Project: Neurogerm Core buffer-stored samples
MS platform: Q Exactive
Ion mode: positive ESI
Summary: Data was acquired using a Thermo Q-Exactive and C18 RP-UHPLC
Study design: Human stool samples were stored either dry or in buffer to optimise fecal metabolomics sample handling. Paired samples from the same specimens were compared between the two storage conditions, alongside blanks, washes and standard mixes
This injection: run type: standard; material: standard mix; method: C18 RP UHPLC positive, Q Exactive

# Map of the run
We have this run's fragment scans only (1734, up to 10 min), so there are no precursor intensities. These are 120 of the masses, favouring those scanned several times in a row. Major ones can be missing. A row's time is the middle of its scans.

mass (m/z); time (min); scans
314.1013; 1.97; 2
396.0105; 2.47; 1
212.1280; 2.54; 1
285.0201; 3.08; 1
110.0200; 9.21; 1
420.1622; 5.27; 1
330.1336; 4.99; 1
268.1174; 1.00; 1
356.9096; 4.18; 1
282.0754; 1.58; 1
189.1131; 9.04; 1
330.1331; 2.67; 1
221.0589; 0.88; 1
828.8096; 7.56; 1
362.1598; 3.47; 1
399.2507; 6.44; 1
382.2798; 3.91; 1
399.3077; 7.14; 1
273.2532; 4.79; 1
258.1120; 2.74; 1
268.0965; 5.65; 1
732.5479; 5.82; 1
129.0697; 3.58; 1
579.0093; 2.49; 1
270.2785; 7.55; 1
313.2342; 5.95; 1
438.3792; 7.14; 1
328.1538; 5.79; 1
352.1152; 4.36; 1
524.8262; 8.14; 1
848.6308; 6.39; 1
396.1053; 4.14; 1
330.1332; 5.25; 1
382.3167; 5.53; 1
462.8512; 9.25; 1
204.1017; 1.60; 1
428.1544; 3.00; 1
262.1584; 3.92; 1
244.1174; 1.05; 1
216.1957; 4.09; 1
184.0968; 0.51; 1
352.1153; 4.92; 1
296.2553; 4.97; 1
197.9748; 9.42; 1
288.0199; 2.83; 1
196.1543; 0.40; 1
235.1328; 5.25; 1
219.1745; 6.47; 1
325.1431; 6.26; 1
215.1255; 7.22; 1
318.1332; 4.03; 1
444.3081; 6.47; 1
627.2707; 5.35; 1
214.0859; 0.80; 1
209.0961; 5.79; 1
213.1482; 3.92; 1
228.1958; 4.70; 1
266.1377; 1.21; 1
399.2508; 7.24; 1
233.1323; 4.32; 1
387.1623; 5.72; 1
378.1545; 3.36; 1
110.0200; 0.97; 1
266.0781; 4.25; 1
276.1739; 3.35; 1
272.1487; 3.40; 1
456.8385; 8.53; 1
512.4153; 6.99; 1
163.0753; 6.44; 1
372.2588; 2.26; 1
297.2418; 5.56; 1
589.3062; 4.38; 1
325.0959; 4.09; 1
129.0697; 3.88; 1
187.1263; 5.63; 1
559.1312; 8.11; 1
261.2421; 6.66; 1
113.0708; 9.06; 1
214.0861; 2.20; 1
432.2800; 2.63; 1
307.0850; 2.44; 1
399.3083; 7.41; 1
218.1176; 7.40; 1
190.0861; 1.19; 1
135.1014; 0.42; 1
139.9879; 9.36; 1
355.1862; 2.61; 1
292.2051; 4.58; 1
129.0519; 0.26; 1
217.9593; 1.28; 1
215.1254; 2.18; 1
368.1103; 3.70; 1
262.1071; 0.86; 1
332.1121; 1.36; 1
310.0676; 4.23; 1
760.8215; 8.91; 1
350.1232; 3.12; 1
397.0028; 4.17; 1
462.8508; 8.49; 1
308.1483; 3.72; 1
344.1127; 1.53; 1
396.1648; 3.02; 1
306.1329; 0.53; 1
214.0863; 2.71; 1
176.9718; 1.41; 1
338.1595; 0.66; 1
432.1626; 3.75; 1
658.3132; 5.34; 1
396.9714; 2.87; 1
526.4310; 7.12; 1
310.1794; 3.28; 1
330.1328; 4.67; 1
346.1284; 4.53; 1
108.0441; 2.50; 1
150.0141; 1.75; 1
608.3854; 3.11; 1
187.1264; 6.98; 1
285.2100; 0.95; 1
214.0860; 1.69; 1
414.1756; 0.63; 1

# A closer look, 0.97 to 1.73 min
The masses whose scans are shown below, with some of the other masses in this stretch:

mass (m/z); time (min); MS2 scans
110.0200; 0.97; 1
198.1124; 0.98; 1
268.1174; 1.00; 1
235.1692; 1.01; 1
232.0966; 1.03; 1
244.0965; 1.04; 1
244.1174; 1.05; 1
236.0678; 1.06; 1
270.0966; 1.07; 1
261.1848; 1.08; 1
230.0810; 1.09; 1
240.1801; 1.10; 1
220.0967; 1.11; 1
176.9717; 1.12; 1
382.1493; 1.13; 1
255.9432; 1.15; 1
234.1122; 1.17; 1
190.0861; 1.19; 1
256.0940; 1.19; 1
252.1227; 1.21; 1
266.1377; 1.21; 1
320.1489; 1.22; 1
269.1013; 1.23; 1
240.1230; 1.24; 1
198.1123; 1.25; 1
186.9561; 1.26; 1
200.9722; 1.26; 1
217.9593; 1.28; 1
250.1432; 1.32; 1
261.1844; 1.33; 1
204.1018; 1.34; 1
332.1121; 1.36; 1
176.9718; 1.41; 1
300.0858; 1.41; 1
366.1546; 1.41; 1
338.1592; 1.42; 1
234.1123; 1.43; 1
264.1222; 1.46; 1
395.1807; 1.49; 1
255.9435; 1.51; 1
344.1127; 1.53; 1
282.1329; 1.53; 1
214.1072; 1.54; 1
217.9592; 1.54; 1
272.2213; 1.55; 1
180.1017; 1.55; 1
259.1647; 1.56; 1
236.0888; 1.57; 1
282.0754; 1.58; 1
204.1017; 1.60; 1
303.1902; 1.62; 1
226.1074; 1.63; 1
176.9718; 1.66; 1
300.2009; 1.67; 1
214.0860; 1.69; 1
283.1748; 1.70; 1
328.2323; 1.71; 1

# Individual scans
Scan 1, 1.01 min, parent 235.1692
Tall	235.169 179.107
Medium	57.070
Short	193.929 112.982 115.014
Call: Ion C15H23O2+, likely [M+H]+ of C15H22O2; structure open. Confidence 0.91.
Peak formulas, by exact mass:
  m/z 57.070 C4H9+
  m/z 179.107 C11H15O2+ loss of C4H8
  m/z 235.169 C15H23O2+ precursor
Possible structures for C15H22O2 [M+H]+ (probability):
  0.37 3,5-Ditert-butyl-4-hydroxybenzaldehyde, CC(C)(C)c1cc(C=O)cc(C(C)(C)C)c1O
  0.04 3,5-Di-tert-butylsalicylaldehyde, CC(C)(C)c1cc(C=O)c(O)c(C(C)(C)C)c1
  0.04 butan-2-yl 4-tert-butylbenzoate, CCC(C)OC(=O)c1ccc(C(C)(C)C)cc1
  0.55 none of these

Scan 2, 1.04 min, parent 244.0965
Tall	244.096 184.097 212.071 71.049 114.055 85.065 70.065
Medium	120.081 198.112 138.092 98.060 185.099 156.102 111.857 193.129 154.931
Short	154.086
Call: Ion formula C14H14NO3+; adduct and structure open. Confidence 0.98.
Peak formulas, by exact mass:
  m/z 70.065 C4H8N+
  m/z 71.049 C4H7O+
  m/z 85.065 C5H9O+
  m/z 98.060 C5H8NO+
  m/z 114.055 C5H8NO2+
  m/z 120.081 C8H10N+
  m/z 212.071 C13H10NO2+ loss of CH4O
  m/z 244.096 C14H14NO3+ precursor
Possible structures for C14H13NO3 [M+H]+ (probability):
  0.10 methyl 2-(4-hydroxyanilino)benzoate, COC(=O)c1ccccc1Nc1ccc(O)cc1
  0.90 none of these

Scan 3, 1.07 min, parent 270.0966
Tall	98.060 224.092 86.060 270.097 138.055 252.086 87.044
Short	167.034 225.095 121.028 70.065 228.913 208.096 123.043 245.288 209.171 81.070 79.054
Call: Ion C12H16NO6+, likely [M+H]+ of C12H15NO6; structure open. Confidence 0.98.
Peak formulas, by exact mass:
  m/z 86.060 C4H8NO+
  m/z 87.044 C4H7O2+
  m/z 98.060 C5H8NO+
  m/z 121.028 C7H5O2+
  m/z 138.055 C7H8NO2+
  m/z 167.034 C8H7O4+
  m/z 224.092 C11H14NO4+ loss of CH2O2
  m/z 252.086 C12H14NO5+ loss of H2O
  m/z 270.097 C12H16NO6+ precursor

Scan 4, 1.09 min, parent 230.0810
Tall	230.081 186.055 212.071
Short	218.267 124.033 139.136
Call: Ion C13H12NO3+, likely [M+H]+ of C13H11NO3; structure open. Confidence 0.84.
Peak formulas, by exact mass:
  m/z 186.055 C11H8NO2+ loss of C2H4O
  m/z 212.071 C13H10NO2+ loss of H2O
  m/z 230.081 C13H12NO3+ precursor
Possible structures for C13H11NO3 [M+H]+ (probability):
  0.10 3-(3-amino-1,4-dioxonaphthalen-2-yl)propanal, NC1=C(CCC=O)C(=O)c2ccccc2C1=O
  0.04 1'-methylspiro[3H-pyran-2,3'-indole]-2',4-dione, CN1C(=O)C2(CC(=O)C=CO2)c2ccccc21
  0.04 1'-prop-2-ynylspiro[1,3-dioxolane-2,3'-indole]-2'-one, C#CCN1C(=O)C2(OCCO2)c2ccccc21
  0.82 none of these

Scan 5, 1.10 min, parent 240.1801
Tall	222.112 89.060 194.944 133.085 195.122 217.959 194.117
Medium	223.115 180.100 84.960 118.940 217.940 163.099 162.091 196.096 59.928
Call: Best ion formula, uncertain: C10H26NO5+. A better scan would help confirm this. Much of the strong signal is not assigned to this ion.

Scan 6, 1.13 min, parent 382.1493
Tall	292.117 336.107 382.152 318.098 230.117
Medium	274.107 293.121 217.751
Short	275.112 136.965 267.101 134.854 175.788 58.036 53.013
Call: Best ion formula, uncertain: C18H24NO8+. Confidence 0.50.
Peak formulas, by exact mass:
  m/z 230.117 C14H16NO2+
  m/z 267.101 C17H15O3+
  m/z 274.107 C15H16NO4+
  m/z 275.112 C12H19O7+
  m/z 292.117 C15H18NO5+ loss of C3H6O3
  m/z 318.098 C16H16NO6+
  m/z 336.107 C16H18NO7+ loss of C2H6O
  m/z 382.152 C18H24NO8+ precursor

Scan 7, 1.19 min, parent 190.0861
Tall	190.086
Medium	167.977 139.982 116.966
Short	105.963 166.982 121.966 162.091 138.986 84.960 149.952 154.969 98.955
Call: Likely inorganic or metal-containing ion. A better scan would help confirm this. Confidence 0.78.

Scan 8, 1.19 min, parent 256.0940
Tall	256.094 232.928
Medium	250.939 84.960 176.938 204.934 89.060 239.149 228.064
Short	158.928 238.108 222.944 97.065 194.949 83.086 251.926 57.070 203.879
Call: Likely inorganic or metal-containing ion. Confidence 0.80.

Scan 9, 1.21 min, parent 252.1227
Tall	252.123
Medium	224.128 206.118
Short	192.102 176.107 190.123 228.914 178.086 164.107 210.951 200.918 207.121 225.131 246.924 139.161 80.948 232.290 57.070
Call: Ion C13H18NO4+, likely [M+H]+ of C13H17NO4; structure open. Confidence 0.86.
Peak formulas, by exact mass:
  m/z 57.070 C4H9+
  m/z 164.107 C10H14NO+ loss of C3H4O3
  m/z 176.107 C11H14NO+ loss of C2H4O3
  m/z 178.086 C10H12NO2+ loss of C3H6O2
  m/z 190.123 C12H16NO+ loss of CH2O3
  m/z 192.102 C11H14NO2+ loss of C2H4O2
  m/z 206.118 C12H16NO2+ loss of CH2O2
  m/z 224.128 C12H18NO3+ loss of CO
  m/z 252.123 C13H18NO4+ precursor

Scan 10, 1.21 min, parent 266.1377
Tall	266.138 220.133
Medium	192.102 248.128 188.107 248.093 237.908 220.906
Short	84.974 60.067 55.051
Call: Ion formula C14H20NO4+; adduct and structure open. Confidence 1.00.
Peak formulas, by exact mass:
  m/z 188.107 C12H14NO+ loss of C2H6O3
  m/z 192.102 C11H14NO2+ loss of C3H6O2
  m/z 220.133 C13H18NO2+ loss of CH2O2
  m/z 248.128 C14H18NO3+ loss of H2O
  m/z 266.138 C14H20NO4+ precursor

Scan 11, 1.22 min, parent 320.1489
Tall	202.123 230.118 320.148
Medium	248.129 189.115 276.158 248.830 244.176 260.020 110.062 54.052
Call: Best ion formula, uncertain: C17H22NO5+. Confidence 0.51.
Peak formulas, by exact mass:
  m/z 202.123 C13H16NO+
  m/z 230.118 C14H16NO2+ loss of C3H6O3
  m/z 248.129 C14H18NO3+ loss of C3H4O2
  m/z 276.158 C16H22NO3+ loss of CO2
  m/z 320.148 C17H22NO5+ precursor
Possible structures for C17H21NO5 [M+H]+ (probability):
  0.12 CC1OC(=O)C(Cc2ccccc2)NC(=O)C(C(C)C)OC1=O (in silico)
  0.88 none of these

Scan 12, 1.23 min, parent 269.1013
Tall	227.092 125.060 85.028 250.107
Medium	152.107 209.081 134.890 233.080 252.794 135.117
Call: Best ion formula, uncertain: C13H17O6+. Confidence 0.58.
Peak formulas, by exact mass:
  m/z 85.028 C4H5O2+
  m/z 125.060 C7H9O2+
  m/z 135.117 C10H15+
  m/z 209.081 C11H13O4+ loss of C2H4O2
  m/z 227.092 C11H15O5+ loss of C2H2O
  m/z 233.080 C13H13O4+ loss of 2 H2O

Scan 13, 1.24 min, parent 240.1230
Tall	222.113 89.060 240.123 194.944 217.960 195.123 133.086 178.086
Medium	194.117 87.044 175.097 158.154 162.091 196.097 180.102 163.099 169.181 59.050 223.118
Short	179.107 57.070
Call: Ion C12H18NO4+, likely [M+H]+ of C12H17NO4; structure open. Confidence 0.91.
Peak formulas, by exact mass:
  m/z 57.070 C4H9+
  m/z 59.050 C3H7O+
  m/z 87.044 C4H7O2+
  m/z 89.060 C4H9O2+
  m/z 133.086 C6H13O3+
  m/z 162.091 C10H12NO+ loss of C2H6O3
  m/z 175.097 C8H15O4+ loss of C4H3N
  m/z 178.086 C10H12NO2+ loss of C2H6O2
  m/z 179.107 C11H15O2+ loss of CH3NO2
  m/z 180.102 C10H14NO2+ loss of C2H4O2
  m/z 194.117 C11H16NO2+ loss of CH2O2
  m/z 196.097 C10H14NO3+ loss of C2H4O
  m/z 222.113 C12H16NO3+ loss of H2O
  m/z 240.123 C12H18NO4+ precursor

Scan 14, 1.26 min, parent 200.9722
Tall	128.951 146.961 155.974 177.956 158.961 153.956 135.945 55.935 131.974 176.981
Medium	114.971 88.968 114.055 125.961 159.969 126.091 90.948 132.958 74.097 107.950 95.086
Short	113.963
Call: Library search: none. Formula: undetermined. Precursor loses C2H2O to 158.961, C3H2O3 to 114.971.

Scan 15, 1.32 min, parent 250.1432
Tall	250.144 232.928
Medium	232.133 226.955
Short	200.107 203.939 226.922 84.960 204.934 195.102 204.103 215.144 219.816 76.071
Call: Best ion formula, uncertain: C14H20NO3+.

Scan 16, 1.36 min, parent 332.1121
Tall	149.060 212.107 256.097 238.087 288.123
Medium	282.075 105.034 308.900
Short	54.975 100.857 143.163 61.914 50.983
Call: Best ion formula, uncertain: C17H18NO6+. Confidence 0.85.
Peak formulas, by exact mass:
  m/z 105.034 C7H5O+
  m/z 149.060 C9H9O2+
  m/z 212.107 C14H14NO+
  m/z 238.087 C15H12NO2+ loss of C2H6O4
  m/z 256.097 C15H14NO3+ loss of C2H4O3
  m/z 282.075 C16H12NO4+
  m/z 288.123 C16H18NO4+ loss of CO2

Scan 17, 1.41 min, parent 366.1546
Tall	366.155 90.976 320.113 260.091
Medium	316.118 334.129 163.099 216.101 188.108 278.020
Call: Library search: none. Formula: undetermined. Precursor loses CH4O to 334.129, C2H6O to 320.113.

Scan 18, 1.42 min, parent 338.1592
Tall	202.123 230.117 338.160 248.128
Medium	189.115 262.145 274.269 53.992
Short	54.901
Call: Best ion formula, uncertain: C17H24NO6+. Confidence 0.61.
Peak formulas, by exact mass:
  m/z 189.115 C12H15NO+•
  m/z 202.123 C13H16NO+
  m/z 230.117 C14H16NO2+
  m/z 248.128 C14H18NO3+ loss of C3H6O3
  m/z 262.145 C15H20NO3+ loss of C2H4O3
  m/z 338.160 C17H24NO6+ precursor

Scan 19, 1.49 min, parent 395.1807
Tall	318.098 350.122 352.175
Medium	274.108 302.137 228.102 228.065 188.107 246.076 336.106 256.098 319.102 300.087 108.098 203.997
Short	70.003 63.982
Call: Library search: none. Formula: undetermined. Precursor loses HNCO to 352.175, C2H7N to 350.122.

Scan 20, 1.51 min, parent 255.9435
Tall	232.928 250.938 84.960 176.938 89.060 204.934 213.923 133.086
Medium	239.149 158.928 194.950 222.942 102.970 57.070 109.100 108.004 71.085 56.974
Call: Likely inorganic or metal-containing ion. Confidence 0.80.

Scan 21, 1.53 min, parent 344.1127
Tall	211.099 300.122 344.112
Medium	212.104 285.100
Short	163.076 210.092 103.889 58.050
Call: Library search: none. Tentative formulas, best first: C18H18NO6+ 0.88. If right, neutral C18H17NO6, [M+H]+. Precursor loses CO2 to 300.122.

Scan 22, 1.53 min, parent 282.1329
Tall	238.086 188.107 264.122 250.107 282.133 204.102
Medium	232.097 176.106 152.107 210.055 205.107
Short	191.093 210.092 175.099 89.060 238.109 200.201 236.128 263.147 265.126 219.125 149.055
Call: Ion C14H20NO5+, likely [M+H]+ of C14H19NO5; structure open. Confidence 0.94.
Peak formulas, by exact mass:
  m/z 89.060 C4H9O2+
  m/z 152.107 C9H14NO+
  m/z 176.106 C11H14NO+
  m/z 188.107 C12H14NO+ loss of C2H6O4
  m/z 191.093 C8H15O5+ loss of C6H5N
  m/z 204.102 C12H14NO2+ loss of C2H6O3
  m/z 210.092 C14H12NO+
  m/z 232.097 C13H14NO3+
  m/z 238.109 C12H16NO4+ loss of C2H4O
  m/z 250.107 C13H16NO4+ loss of CH4O
  m/z 264.122 C14H18NO4+ loss of H2O
  m/z 282.133 C14H20NO5+ precursor

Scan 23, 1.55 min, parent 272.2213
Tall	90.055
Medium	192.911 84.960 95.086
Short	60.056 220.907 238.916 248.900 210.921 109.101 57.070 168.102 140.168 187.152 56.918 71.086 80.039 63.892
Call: Tentatively 2-(dodecanoylamino)propanoic acid, CCCCCCCCCCCC(=O)NC(C)C(=O)O or a related isomer (C15H29NO3, [M+H]+). Confidence 0.63.
Peak formulas, by exact mass:
  m/z 90.055 C3H8NO2+
  m/z 95.086 C7H11+

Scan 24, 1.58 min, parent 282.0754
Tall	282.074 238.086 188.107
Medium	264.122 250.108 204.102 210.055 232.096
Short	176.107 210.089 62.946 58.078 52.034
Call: Best ion formula, uncertain: C16H12NO4+. Confidence 0.52.
Peak formulas, by exact mass:
  m/z 210.055 C13H8NO2+ loss of C3H4O2
  m/z 238.086 C15H12NO2+ loss of CO2
  m/z 282.074 C16H12NO4+ precursor

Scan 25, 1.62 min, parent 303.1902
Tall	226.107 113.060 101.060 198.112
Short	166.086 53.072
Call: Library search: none. Tentative formulas, best first: C14H27N2O5+ 0.72. If right, neutral C14H26N2O5, [M+H]+. Assuming C14H27N2O5+: fragments: 226.107 C11H16NO4+, 198.112 C10H16NO3+, 166.086 C9H12NO2+, 113.060 C6H9O2+, 101.060 C5H9O2+.

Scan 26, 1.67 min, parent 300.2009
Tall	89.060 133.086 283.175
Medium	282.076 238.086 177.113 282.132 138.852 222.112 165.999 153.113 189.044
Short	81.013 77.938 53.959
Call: Likely Hexaethylene glycol, OCCOCCOCCOCCOCCOCCO (C12H26O7, [M+NH4]+). Confidence 0.89. Likely class: Organooxygen compounds. A better scan would help confirm this.
Peak formulas, by exact mass:
  m/z 89.060 C4H9O2+ (piece *CCOCCO)
  m/z 133.086 C6H13O3+ (piece *CCOCCOCCO)
  m/z 283.175 C12H27O7+ loss of NH3
Possible structures for C12H26O7 [M+NH4]+ (probability):
  0.89 Hexaethylene glycol, OCCOCCOCCOCCOCCOCCO
  0.11 none of these

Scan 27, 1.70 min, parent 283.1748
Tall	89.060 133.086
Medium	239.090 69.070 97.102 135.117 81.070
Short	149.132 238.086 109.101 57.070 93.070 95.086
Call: Comes out with scan 26, and together they fit one molecule, C12H26O7, as [M+NH4]+ there and [M+H]+ here. [M+H]+ of C12H26O7: Hexaethylene glycol, OCCOCCOCCOCCOCCOCCO. Confidence 0.91.
Peak formulas, by exact mass:
  m/z 57.070 C4H9+
  m/z 69.070 C5H9+
  m/z 81.070 C6H9+
  m/z 89.060 C4H9O2+ (piece *CCOCCO)
  m/z 93.070 C7H9+
  m/z 97.102 C7H13+
  m/z 109.101 C8H13+
  m/z 133.086 C6H13O3+ (piece *CCOCCOCCO)
  m/z 135.117 C10H15+
  m/z 149.132 C11H17+
Possible structures for C12H26O7 [M+H]+ (probability):
  0.91 Hexaethylene glycol, OCCOCCOCCOCCOCCOCCO
  0.09 none of these

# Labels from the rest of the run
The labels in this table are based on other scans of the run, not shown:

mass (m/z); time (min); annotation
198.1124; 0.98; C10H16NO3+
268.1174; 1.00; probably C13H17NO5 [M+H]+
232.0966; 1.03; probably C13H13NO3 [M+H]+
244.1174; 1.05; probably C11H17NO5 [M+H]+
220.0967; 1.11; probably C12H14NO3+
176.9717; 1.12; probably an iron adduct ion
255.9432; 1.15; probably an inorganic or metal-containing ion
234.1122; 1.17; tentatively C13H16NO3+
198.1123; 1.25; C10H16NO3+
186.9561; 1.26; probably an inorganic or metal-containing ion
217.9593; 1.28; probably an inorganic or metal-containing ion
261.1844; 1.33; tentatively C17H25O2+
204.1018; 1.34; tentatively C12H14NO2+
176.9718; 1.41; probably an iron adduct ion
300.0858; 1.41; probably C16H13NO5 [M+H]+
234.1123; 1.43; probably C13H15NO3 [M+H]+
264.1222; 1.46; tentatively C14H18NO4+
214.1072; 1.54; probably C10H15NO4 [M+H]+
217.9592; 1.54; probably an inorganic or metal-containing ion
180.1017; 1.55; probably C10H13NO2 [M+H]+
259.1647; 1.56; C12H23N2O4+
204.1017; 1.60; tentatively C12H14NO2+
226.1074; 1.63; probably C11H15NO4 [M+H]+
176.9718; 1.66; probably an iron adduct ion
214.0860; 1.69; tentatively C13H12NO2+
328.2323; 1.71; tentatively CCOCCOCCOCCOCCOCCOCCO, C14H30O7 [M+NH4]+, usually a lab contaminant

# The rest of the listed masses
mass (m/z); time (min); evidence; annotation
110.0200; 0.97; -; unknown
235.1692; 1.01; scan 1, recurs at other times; probably C15H22O2 [M+H]+ (perhaps background, or a peak's tail)
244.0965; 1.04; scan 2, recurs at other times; C14H14NO3+ (perhaps background, or a peak's tail)
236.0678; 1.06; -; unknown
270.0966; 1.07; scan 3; probably C12H15NO6 [M+H]+
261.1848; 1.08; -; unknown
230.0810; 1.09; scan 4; probably C13H11NO3 [M+H]+
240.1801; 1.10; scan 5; tentatively C10H26NO5+ (the spectrum may be mixed)
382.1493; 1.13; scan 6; tentatively C18H24NO8+
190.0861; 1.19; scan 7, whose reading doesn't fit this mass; unknown
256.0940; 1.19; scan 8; probably an inorganic or metal-containing ion
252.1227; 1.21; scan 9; probably C13H17NO4 [M+H]+
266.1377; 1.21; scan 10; C14H20NO4+
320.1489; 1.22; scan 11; tentatively C17H22NO5+
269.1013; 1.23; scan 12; tentatively C13H17O6+
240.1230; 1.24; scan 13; probably C12H17NO4 [M+H]+
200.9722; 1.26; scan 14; unknown
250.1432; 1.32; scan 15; tentatively C14H20NO3+
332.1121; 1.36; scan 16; tentatively C17H18NO6+
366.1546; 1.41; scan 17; unknown
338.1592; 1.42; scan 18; tentatively C17H24NO6+
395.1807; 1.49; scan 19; unknown
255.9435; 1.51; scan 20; probably an inorganic or metal-containing ion
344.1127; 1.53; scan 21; unknown
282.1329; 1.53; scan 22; probably C14H19NO5 [M+H]+
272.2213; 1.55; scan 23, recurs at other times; tentatively 2-(dodecanoylamino)propanoic acid or an isomer, C15H29NO3 [M+H]+ (perhaps background, or a peak's tail)
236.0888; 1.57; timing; probably [M+Na]+ of the molecule that gives 214.1072 (C10H15NO4)
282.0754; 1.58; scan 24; tentatively C16H12NO4+
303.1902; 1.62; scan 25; unknown
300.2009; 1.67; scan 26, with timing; probably [M+NH4]+ of the molecule that gives 283.1748 (Hexaethylene glycol), usually a lab contaminant
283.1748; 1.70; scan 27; Hexaethylene glycol, C12H26O7 [M+H]+, usually a lab contaminant

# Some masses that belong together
- At 1.54 min, 2 masses probably come from one molecule, C10H15NO4: 214.1072 [M+H]+ and 236.0888 [M+Na]+.
- At 1.70 min, 2 masses probably come from one molecule, Hexaethylene glycol (C12H26O7), usually a lab contaminant: 283.1748 [M+H]+ and 300.2009 [M+NH4]+.